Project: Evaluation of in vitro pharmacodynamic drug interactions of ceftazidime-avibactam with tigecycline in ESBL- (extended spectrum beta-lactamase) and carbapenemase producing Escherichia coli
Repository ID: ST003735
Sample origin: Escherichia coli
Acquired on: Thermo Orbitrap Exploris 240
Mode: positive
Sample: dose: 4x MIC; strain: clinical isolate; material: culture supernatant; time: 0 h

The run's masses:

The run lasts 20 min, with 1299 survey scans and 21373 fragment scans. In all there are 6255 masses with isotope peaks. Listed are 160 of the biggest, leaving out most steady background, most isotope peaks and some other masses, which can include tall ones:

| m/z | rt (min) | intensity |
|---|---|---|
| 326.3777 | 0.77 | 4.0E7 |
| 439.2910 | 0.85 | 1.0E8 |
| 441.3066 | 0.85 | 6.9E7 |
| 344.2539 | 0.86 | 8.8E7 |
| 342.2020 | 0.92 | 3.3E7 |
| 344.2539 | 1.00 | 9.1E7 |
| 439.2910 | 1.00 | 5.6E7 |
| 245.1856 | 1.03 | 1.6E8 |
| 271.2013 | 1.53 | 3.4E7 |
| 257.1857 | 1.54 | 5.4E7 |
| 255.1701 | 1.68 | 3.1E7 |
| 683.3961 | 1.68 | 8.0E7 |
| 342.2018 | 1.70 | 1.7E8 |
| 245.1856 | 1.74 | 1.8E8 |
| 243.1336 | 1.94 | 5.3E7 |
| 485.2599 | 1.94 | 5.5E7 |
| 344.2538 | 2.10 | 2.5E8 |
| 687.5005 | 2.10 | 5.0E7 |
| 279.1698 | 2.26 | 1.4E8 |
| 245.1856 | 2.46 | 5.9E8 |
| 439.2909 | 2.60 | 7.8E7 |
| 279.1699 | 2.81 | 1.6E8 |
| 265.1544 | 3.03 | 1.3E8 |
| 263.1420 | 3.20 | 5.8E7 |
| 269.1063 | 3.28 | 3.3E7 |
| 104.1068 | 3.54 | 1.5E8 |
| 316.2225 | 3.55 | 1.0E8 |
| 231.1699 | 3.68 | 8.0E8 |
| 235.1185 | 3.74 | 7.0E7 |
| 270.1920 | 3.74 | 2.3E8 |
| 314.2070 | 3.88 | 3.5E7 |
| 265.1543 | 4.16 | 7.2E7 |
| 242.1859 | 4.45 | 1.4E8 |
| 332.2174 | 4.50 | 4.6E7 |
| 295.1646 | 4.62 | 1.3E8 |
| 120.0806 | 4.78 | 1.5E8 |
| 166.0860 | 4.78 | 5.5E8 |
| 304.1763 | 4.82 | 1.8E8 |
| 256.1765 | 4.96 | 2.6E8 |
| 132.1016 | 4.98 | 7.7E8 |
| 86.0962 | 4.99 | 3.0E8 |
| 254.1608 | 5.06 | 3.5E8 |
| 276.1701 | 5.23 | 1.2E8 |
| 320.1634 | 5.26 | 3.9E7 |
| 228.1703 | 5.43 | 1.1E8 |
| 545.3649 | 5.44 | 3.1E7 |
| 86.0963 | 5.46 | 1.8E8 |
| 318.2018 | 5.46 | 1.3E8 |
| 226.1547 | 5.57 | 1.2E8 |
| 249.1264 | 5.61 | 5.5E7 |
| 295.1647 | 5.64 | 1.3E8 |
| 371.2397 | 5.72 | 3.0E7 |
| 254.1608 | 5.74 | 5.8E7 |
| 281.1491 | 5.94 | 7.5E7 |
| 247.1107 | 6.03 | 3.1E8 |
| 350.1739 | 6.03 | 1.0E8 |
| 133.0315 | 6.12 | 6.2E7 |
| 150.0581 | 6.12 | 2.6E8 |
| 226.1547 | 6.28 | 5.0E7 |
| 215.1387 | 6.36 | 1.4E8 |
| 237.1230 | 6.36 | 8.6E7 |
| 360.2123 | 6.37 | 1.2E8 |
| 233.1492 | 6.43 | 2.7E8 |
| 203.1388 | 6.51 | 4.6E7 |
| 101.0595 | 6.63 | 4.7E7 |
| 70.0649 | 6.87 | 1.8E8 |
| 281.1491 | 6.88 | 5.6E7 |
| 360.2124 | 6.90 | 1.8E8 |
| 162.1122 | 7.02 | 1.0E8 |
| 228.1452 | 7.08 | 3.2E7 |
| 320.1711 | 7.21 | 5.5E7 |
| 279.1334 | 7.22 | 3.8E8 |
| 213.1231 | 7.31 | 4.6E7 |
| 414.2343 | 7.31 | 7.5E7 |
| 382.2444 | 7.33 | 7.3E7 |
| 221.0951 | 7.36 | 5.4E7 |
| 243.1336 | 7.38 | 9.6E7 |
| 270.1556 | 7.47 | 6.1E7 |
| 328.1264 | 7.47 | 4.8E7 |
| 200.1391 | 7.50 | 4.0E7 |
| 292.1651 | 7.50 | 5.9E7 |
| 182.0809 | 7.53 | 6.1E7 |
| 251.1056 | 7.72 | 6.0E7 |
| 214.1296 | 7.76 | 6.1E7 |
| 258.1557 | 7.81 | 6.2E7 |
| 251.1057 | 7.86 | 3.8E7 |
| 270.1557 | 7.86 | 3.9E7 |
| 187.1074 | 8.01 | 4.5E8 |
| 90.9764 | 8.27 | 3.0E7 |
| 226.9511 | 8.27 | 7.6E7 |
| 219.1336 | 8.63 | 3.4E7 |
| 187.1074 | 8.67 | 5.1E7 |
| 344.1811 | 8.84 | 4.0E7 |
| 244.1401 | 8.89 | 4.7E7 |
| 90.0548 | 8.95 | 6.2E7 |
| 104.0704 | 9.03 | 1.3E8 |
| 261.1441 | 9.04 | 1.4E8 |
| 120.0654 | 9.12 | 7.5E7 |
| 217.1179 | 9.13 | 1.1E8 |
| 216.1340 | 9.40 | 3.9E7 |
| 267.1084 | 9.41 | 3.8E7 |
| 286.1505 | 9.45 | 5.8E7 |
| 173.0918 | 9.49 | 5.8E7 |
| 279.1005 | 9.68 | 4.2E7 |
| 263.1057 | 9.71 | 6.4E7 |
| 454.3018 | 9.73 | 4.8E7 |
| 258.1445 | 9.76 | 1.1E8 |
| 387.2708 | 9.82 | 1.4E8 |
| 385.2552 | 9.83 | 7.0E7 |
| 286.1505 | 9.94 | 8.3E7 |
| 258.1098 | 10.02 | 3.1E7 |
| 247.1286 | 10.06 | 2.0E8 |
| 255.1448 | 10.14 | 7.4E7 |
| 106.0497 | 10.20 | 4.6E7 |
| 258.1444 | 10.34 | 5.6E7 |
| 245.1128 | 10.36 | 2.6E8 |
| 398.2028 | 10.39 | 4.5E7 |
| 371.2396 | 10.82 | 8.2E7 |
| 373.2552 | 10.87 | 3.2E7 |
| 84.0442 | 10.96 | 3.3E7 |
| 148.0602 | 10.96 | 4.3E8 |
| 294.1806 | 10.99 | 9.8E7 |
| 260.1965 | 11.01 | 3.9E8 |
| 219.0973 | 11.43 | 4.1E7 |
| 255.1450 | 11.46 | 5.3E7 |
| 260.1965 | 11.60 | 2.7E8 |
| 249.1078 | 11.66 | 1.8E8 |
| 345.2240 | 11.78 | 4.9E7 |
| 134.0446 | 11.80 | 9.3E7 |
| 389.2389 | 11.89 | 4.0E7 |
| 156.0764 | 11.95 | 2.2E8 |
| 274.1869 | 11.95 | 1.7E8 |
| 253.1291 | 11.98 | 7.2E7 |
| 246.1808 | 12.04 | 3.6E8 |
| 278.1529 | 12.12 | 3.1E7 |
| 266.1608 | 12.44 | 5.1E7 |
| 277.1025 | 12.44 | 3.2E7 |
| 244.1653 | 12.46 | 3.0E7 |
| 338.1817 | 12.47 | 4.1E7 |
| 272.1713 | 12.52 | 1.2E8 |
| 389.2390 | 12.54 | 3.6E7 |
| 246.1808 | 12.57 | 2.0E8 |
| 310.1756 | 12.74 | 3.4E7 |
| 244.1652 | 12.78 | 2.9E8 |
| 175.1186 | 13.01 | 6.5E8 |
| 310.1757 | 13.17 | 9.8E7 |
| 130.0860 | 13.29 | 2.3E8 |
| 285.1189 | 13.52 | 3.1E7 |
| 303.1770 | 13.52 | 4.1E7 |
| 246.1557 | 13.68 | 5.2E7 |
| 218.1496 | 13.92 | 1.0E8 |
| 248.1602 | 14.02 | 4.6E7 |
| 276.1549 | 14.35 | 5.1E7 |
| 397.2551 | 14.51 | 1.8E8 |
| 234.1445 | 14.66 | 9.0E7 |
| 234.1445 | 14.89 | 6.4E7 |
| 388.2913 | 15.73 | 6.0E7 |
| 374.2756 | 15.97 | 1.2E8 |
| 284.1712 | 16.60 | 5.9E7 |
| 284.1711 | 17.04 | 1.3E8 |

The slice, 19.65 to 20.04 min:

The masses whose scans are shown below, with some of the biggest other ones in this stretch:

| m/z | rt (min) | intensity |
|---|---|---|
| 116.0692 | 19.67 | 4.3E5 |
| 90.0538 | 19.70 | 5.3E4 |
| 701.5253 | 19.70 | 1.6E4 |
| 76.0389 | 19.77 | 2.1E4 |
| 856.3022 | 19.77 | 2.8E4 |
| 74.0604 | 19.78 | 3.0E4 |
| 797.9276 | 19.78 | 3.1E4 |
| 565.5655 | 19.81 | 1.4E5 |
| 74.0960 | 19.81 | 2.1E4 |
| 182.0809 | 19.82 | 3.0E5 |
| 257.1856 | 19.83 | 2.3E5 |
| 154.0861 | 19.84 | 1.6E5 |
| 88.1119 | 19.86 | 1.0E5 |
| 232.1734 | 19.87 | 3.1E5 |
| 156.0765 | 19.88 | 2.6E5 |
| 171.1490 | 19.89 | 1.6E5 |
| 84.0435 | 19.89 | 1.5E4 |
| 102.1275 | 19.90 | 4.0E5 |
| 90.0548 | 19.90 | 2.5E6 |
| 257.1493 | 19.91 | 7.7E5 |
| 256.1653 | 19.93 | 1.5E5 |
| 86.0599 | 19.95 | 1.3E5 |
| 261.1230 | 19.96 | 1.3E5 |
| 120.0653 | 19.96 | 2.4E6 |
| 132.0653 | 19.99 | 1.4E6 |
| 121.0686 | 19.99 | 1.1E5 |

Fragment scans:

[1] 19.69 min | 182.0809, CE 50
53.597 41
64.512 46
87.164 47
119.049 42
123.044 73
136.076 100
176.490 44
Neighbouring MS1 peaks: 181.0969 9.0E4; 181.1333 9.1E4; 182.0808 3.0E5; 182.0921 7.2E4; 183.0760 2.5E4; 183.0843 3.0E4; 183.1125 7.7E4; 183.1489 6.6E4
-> Tentatively Tyrosine, NC(Cc1ccc(O)cc1)C(=O)O or a related isomer (C9H11NO3, [M+H]+). Estimated probability 0.53.
Fragment ions:
  136.076 = C8H10NO+ loss of CH2O2
  123.044 = C7H7O2+ loss of C2H5NO
  119.049 = C8H7O+ loss of CH5NO2
Possible structures for C9H11NO3 [M+H]+ (probability):
  Tyrosine, NC(Cc1ccc(O)cc1)C(=O)O, p=0.43
  o-Tyrosine, NC(Cc1ccccc1O)C(=O)O, p=0.08
  Adrenalone, CNCC(=O)c1ccc(O)c(O)c1, p=0.04
  other, p=0.45

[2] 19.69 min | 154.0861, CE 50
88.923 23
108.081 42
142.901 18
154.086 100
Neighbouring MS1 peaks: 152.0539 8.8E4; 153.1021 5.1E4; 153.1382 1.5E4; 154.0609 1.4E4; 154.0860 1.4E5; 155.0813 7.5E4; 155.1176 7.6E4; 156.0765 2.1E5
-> C8H12NO2+; most likely C8H11NO2 as [M+H]+. No structure assigned. Estimated probability 0.74.
Fragment ions:
  154.086 = C8H12NO2+ (precursor)
  108.081 = C7H10N+ loss of CH2O2

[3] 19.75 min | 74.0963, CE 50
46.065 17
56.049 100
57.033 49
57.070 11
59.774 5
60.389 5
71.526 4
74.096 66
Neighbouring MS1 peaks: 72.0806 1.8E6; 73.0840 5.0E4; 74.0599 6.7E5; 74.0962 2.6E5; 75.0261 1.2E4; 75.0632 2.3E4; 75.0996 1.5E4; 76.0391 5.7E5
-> C4H12N+; most likely C4H11N as [M+H]+. No structure assigned. The spectrum may be mixed.

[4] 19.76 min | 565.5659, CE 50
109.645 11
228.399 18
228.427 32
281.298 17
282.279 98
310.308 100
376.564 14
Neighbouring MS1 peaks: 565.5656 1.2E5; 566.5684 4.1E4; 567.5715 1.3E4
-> Ion formula C36H73N2O2+; adduct and structure open. This scan alone may not settle the call.

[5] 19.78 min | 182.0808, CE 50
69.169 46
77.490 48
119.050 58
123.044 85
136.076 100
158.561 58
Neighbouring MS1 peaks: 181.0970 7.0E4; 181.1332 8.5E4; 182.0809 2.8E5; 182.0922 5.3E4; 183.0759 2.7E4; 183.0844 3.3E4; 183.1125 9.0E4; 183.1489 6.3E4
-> Tentatively Tyrosine, NC(Cc1ccc(O)cc1)C(=O)O or a related isomer (C9H11NO3, [M+H]+). Estimated probability 0.53.
Fragment ions:
  136.076 = C8H10NO+ loss of CH2O2
  123.044 = C7H7O2+ loss of C2H5NO
  119.050 = C8H7O+ loss of CH5NO2
Possible structures for C9H11NO3 [M+H]+ (probability):
  Tyrosine, NC(Cc1ccc(O)cc1)C(=O)O, p=0.43
  o-Tyrosine, NC(Cc1ccccc1O)C(=O)O, p=0.09
  3-Hydroxyphenylalanine, NC(Cc1cccc(O)c1)C(=O)O, p=0.07
  other, p=0.41

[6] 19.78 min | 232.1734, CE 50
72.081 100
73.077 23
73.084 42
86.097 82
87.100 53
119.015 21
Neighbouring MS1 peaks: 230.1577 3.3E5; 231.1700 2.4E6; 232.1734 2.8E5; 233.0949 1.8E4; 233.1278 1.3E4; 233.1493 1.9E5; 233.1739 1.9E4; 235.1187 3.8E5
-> Tentatively ValylIsoleucine, CCC(C)C(NC(=O)C(N)C(C)C)C(=O)O or a related isomer (C11H22N2O3, [M+H]+). The selected precursor is its M+1 isotope peak. Estimated probability 0.51.

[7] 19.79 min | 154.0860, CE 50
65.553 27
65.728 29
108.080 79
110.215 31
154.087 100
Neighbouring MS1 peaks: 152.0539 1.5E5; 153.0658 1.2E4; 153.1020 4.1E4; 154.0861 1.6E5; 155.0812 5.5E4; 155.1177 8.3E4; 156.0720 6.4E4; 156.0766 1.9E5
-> Ion formula C8H12NO2+; adduct and structure open. This scan alone may not settle the call.

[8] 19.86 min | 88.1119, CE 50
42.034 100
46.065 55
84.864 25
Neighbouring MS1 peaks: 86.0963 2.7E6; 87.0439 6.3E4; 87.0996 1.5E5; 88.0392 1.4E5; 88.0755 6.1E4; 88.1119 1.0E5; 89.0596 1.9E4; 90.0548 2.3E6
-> C5H14N+; most likely C5H13N as [M+H]+. No structure assigned. The spectrum may be mixed.

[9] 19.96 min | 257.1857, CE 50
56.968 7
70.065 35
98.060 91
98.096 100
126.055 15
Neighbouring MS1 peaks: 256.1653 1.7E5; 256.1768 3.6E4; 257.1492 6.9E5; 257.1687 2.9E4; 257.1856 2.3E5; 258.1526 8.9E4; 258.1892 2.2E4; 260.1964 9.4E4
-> Tentative composition C13H25N2O3+. Estimated probability 0.83. The spectrum may be mixed.
Fragment ions:
  126.055 = C6H8NO2+
  98.096 = C6H12N+
  98.060 = C5H8NO+
  70.065 = C4H8N+

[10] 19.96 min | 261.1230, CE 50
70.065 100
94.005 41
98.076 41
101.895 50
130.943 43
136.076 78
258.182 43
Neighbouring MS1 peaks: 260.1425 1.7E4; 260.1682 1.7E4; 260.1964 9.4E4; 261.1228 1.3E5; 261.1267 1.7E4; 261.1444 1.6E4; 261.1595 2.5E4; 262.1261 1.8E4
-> Tentatively cyclo(tyrosyl-prolyl), O=C1NC(Cc2ccc(O)cc2)C(=O)N2CCCC12 or a related isomer (C14H16N2O3, [M+H]+). Estimated probability 0.53.
Fragment ions:
  136.076 = C8H10NO+
  70.065 = C4H8N+

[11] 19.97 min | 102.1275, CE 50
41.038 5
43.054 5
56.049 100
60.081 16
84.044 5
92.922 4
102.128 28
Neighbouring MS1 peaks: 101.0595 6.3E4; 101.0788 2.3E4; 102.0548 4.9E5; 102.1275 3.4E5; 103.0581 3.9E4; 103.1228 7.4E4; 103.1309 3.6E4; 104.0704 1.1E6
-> C6H16N+; most likely C6H15N as [M+H]+. No structure assigned. The spectrum may be mixed.

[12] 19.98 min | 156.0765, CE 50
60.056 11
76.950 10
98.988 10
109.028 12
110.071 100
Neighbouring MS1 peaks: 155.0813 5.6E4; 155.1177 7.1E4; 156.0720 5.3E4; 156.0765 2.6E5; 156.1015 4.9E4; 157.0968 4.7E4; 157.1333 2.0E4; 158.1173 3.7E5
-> C6H10N3O2+; most likely C6H9N3O2 as [M+H]+. No structure assigned. Estimated probability 0.85.
Fragment ions:
  110.071 = C5H8N3+ loss of CH2O2
Possible structures for C6H9N3O2 [M+H]+ (probability):
  histidine, NC(Cc1c[nH]cn1)C(=O)O, p=0.37
  other, p=0.63

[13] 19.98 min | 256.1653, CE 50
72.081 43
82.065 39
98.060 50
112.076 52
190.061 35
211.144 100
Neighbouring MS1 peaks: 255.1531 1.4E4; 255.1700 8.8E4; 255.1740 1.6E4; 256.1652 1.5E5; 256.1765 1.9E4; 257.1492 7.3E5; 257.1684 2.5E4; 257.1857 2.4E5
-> Tentative composition C12H22N3O3+. Estimated probability 0.68.
Fragment ions:
  211.144 = C11H19N2O2+ loss of CH3NO
  112.076 = C6H10NO+
  98.060 = C5H8NO+
  82.065 = C5H8N+
  72.081 = C4H10N+
Possible structures for C12H21N3O3 [M+H]+ (probability):
  CC(C)C(NC(=O)C1CCCCC(=O)N1)C(N)=O (in silico), p=0.13
  other, p=0.87

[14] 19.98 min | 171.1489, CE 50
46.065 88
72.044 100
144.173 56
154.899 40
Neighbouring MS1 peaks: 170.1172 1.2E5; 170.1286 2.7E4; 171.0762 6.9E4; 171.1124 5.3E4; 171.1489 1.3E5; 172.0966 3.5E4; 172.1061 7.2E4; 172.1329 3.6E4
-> C9H19N2O+; most likely C9H18N2O as [M+H]+. No structure assigned. Estimated probability 0.82. The spectrum may be mixed.
Fragment ions:
  72.044 = C3H6NO+ loss of C6H13N
  46.065 = C2H8N+

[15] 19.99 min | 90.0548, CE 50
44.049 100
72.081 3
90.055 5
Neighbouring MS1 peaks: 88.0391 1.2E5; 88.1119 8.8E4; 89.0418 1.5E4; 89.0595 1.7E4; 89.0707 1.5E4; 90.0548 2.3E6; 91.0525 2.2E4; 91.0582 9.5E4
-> C3H8NO2+; most likely C3H7NO2 as [M+H]+. No structure assigned. Estimated probability 0.76.
Fragment ions:
  90.055 = C3H8NO2+ (precursor)
  44.049 = C2H6N+ loss of CH2O2
Possible structures for C3H7NO2 [M+H]+ (probability):
  Alanine, CC(N)C(=O)O, p=0.34
  Sarcosine, CNCC(=O)O, p=0.04
  beta-Alanine, NCCC(=O)O, p=0.04
  other, p=0.58

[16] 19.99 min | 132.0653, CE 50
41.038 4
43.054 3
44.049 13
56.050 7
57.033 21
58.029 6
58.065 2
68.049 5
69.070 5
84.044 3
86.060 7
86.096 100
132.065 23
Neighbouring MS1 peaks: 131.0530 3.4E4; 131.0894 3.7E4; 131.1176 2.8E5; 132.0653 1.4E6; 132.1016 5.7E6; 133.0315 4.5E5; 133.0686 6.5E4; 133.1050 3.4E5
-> Ion formula C5H10NO3+; adduct and structure open. Much of the strong signal is not assigned to this ion. The spectrum may be mixed.

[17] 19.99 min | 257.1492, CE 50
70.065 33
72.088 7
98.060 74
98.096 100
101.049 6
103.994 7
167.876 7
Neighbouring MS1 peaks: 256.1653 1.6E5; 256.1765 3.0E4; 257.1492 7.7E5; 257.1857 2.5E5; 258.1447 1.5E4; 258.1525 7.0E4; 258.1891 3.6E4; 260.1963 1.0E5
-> C12H21N2O4+; most likely C12H20N2O4 as [M+H]+. No structure assigned. Estimated probability 0.74.
Fragment ions:
  98.096 = C6H12N+
  98.060 = C5H8NO+
  70.065 = C4H8N+
Possible structures for C12H20N2O4 [M+H]+ (probability):
  CCC(C)C(NC(=O)CN1CCCC1=O)C(=O)O, p=0.10
  CC(C)CC(NC(=O)C1CCCN1C=O)C(=O)O (in silico), p=0.06
  CCC(C)C(NC(=O)C1CCCN1C=O)C(=O)O (in silico), p=0.05
  CC(C)CC(NC(=O)CN1CCCC1=O)C(=O)O, p=0.03
  other, p=0.76

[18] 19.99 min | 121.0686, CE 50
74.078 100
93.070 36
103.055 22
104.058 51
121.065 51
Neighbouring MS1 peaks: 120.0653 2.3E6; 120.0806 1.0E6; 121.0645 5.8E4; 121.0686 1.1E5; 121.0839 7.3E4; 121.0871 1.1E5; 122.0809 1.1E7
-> Ion formula C4H10NO3+; adduct and structure open. The selected precursor is its M+1 isotope peak. The spectrum may be mixed.

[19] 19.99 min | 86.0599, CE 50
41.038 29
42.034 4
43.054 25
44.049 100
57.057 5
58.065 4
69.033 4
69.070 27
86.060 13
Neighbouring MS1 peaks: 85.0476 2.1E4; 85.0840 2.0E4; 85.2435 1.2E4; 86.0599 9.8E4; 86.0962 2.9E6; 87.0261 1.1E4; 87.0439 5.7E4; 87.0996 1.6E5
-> C4H8NO+; most likely C4H7NO as [M+H]+. No structure assigned. Estimated probability 0.90. The spectrum may be mixed.
Fragment ions:
  86.060 = C4H8NO+ (precursor)
  69.033 = C4H5O+ loss of NH3
  44.049 = C2H6N+ loss of C2H2O
  43.054 = C3H7+ loss of HNCO
  41.038 = C3H5+ loss of CH3NO
Possible structures for C4H7NO [M+H]+ (probability):
  pyrrolidin-3-one, O=C1CCNC1, p=0.10
  2-methylazetidin-3-one, CC1NCC1=O, p=0.03
  other, p=0.87

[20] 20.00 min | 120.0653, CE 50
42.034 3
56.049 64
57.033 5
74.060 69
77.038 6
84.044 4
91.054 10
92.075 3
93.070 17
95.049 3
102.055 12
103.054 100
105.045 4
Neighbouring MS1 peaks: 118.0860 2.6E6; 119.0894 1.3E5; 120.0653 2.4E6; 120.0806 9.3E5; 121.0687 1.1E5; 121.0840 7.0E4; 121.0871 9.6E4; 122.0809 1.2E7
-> Ion formula C4H10NO3+; adduct and structure open. Estimated probability 1.00.
Fragment ions:
  102.055 = C4H8NO2+ loss of H2O
  84.044 = C4H6NO+ loss of 2 H2O
  74.060 = C3H8NO+ loss of CH2O2
  57.033 = C3H5O+ loss of CH5NO2
  56.049 = C3H6N+ loss of CH2O2 + H2O

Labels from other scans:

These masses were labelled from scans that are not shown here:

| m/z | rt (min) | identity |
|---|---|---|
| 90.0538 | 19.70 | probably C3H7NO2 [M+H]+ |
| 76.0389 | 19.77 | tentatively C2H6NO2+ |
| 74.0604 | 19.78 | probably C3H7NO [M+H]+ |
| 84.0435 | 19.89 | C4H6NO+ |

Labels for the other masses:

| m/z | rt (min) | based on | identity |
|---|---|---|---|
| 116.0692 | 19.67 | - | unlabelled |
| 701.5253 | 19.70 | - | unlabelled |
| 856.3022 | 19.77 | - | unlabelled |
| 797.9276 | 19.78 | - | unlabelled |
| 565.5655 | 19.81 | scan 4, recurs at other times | probably C36H73N2O2+ (perhaps background, or a peak's tail) |
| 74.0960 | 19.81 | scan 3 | probably C4H11N [M+H]+ (the spectrum may be mixed) |
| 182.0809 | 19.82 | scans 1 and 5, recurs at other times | tentatively Tyrosine or an isomer, C9H11NO3 [M+H]+ (perhaps background, or a peak's tail) |
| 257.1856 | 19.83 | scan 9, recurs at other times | tentatively C13H25N2O3+ (the spectrum may be mixed) (perhaps background, or a peak's tail) |
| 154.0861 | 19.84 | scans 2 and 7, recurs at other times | probably C8H11NO2 [M+H]+ (perhaps background, or a peak's tail) |
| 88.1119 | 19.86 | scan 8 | probably C5H13N [M+H]+ (the spectrum may be mixed) |
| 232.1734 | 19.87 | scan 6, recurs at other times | perhaps an isotope peak of C11H23N2O3+ (perhaps background, or a peak's tail) |
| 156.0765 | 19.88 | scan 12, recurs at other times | probably C6H9N3O2 [M+H]+ (perhaps background, or a peak's tail) |
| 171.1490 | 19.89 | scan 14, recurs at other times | probably C9H18N2O [M+H]+ (the spectrum may be mixed) (perhaps background, or a peak's tail) |
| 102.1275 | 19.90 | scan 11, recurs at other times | probably C6H15N [M+H]+ (the spectrum may be mixed) (perhaps background, or a peak's tail) |
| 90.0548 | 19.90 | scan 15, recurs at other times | probably C3H7NO2 [M+H]+ (perhaps background, or a peak's tail) |
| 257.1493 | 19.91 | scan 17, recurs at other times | probably C12H20N2O4 [M+H]+ (perhaps background, or a peak's tail) |
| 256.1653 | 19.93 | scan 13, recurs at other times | tentatively C12H22N3O3+ (perhaps background, or a peak's tail) |
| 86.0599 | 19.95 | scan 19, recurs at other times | probably C4H7NO [M+H]+ (the spectrum may be mixed) (perhaps background, or a peak's tail) |
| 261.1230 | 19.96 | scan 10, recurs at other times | tentatively cyclo(tyrosyl-prolyl) or an isomer, C14H16N2O3 [M+H]+ (perhaps background, or a peak's tail) |
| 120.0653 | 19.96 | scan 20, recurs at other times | C4H10NO3+ (perhaps background, or a peak's tail) |
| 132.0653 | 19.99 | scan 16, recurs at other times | probably C5H10NO3+ (the spectrum may be mixed) (perhaps background, or a peak's tail) |
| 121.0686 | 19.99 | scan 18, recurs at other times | perhaps an isotope peak of C4H10NO3+ (perhaps background, or a peak's tail) |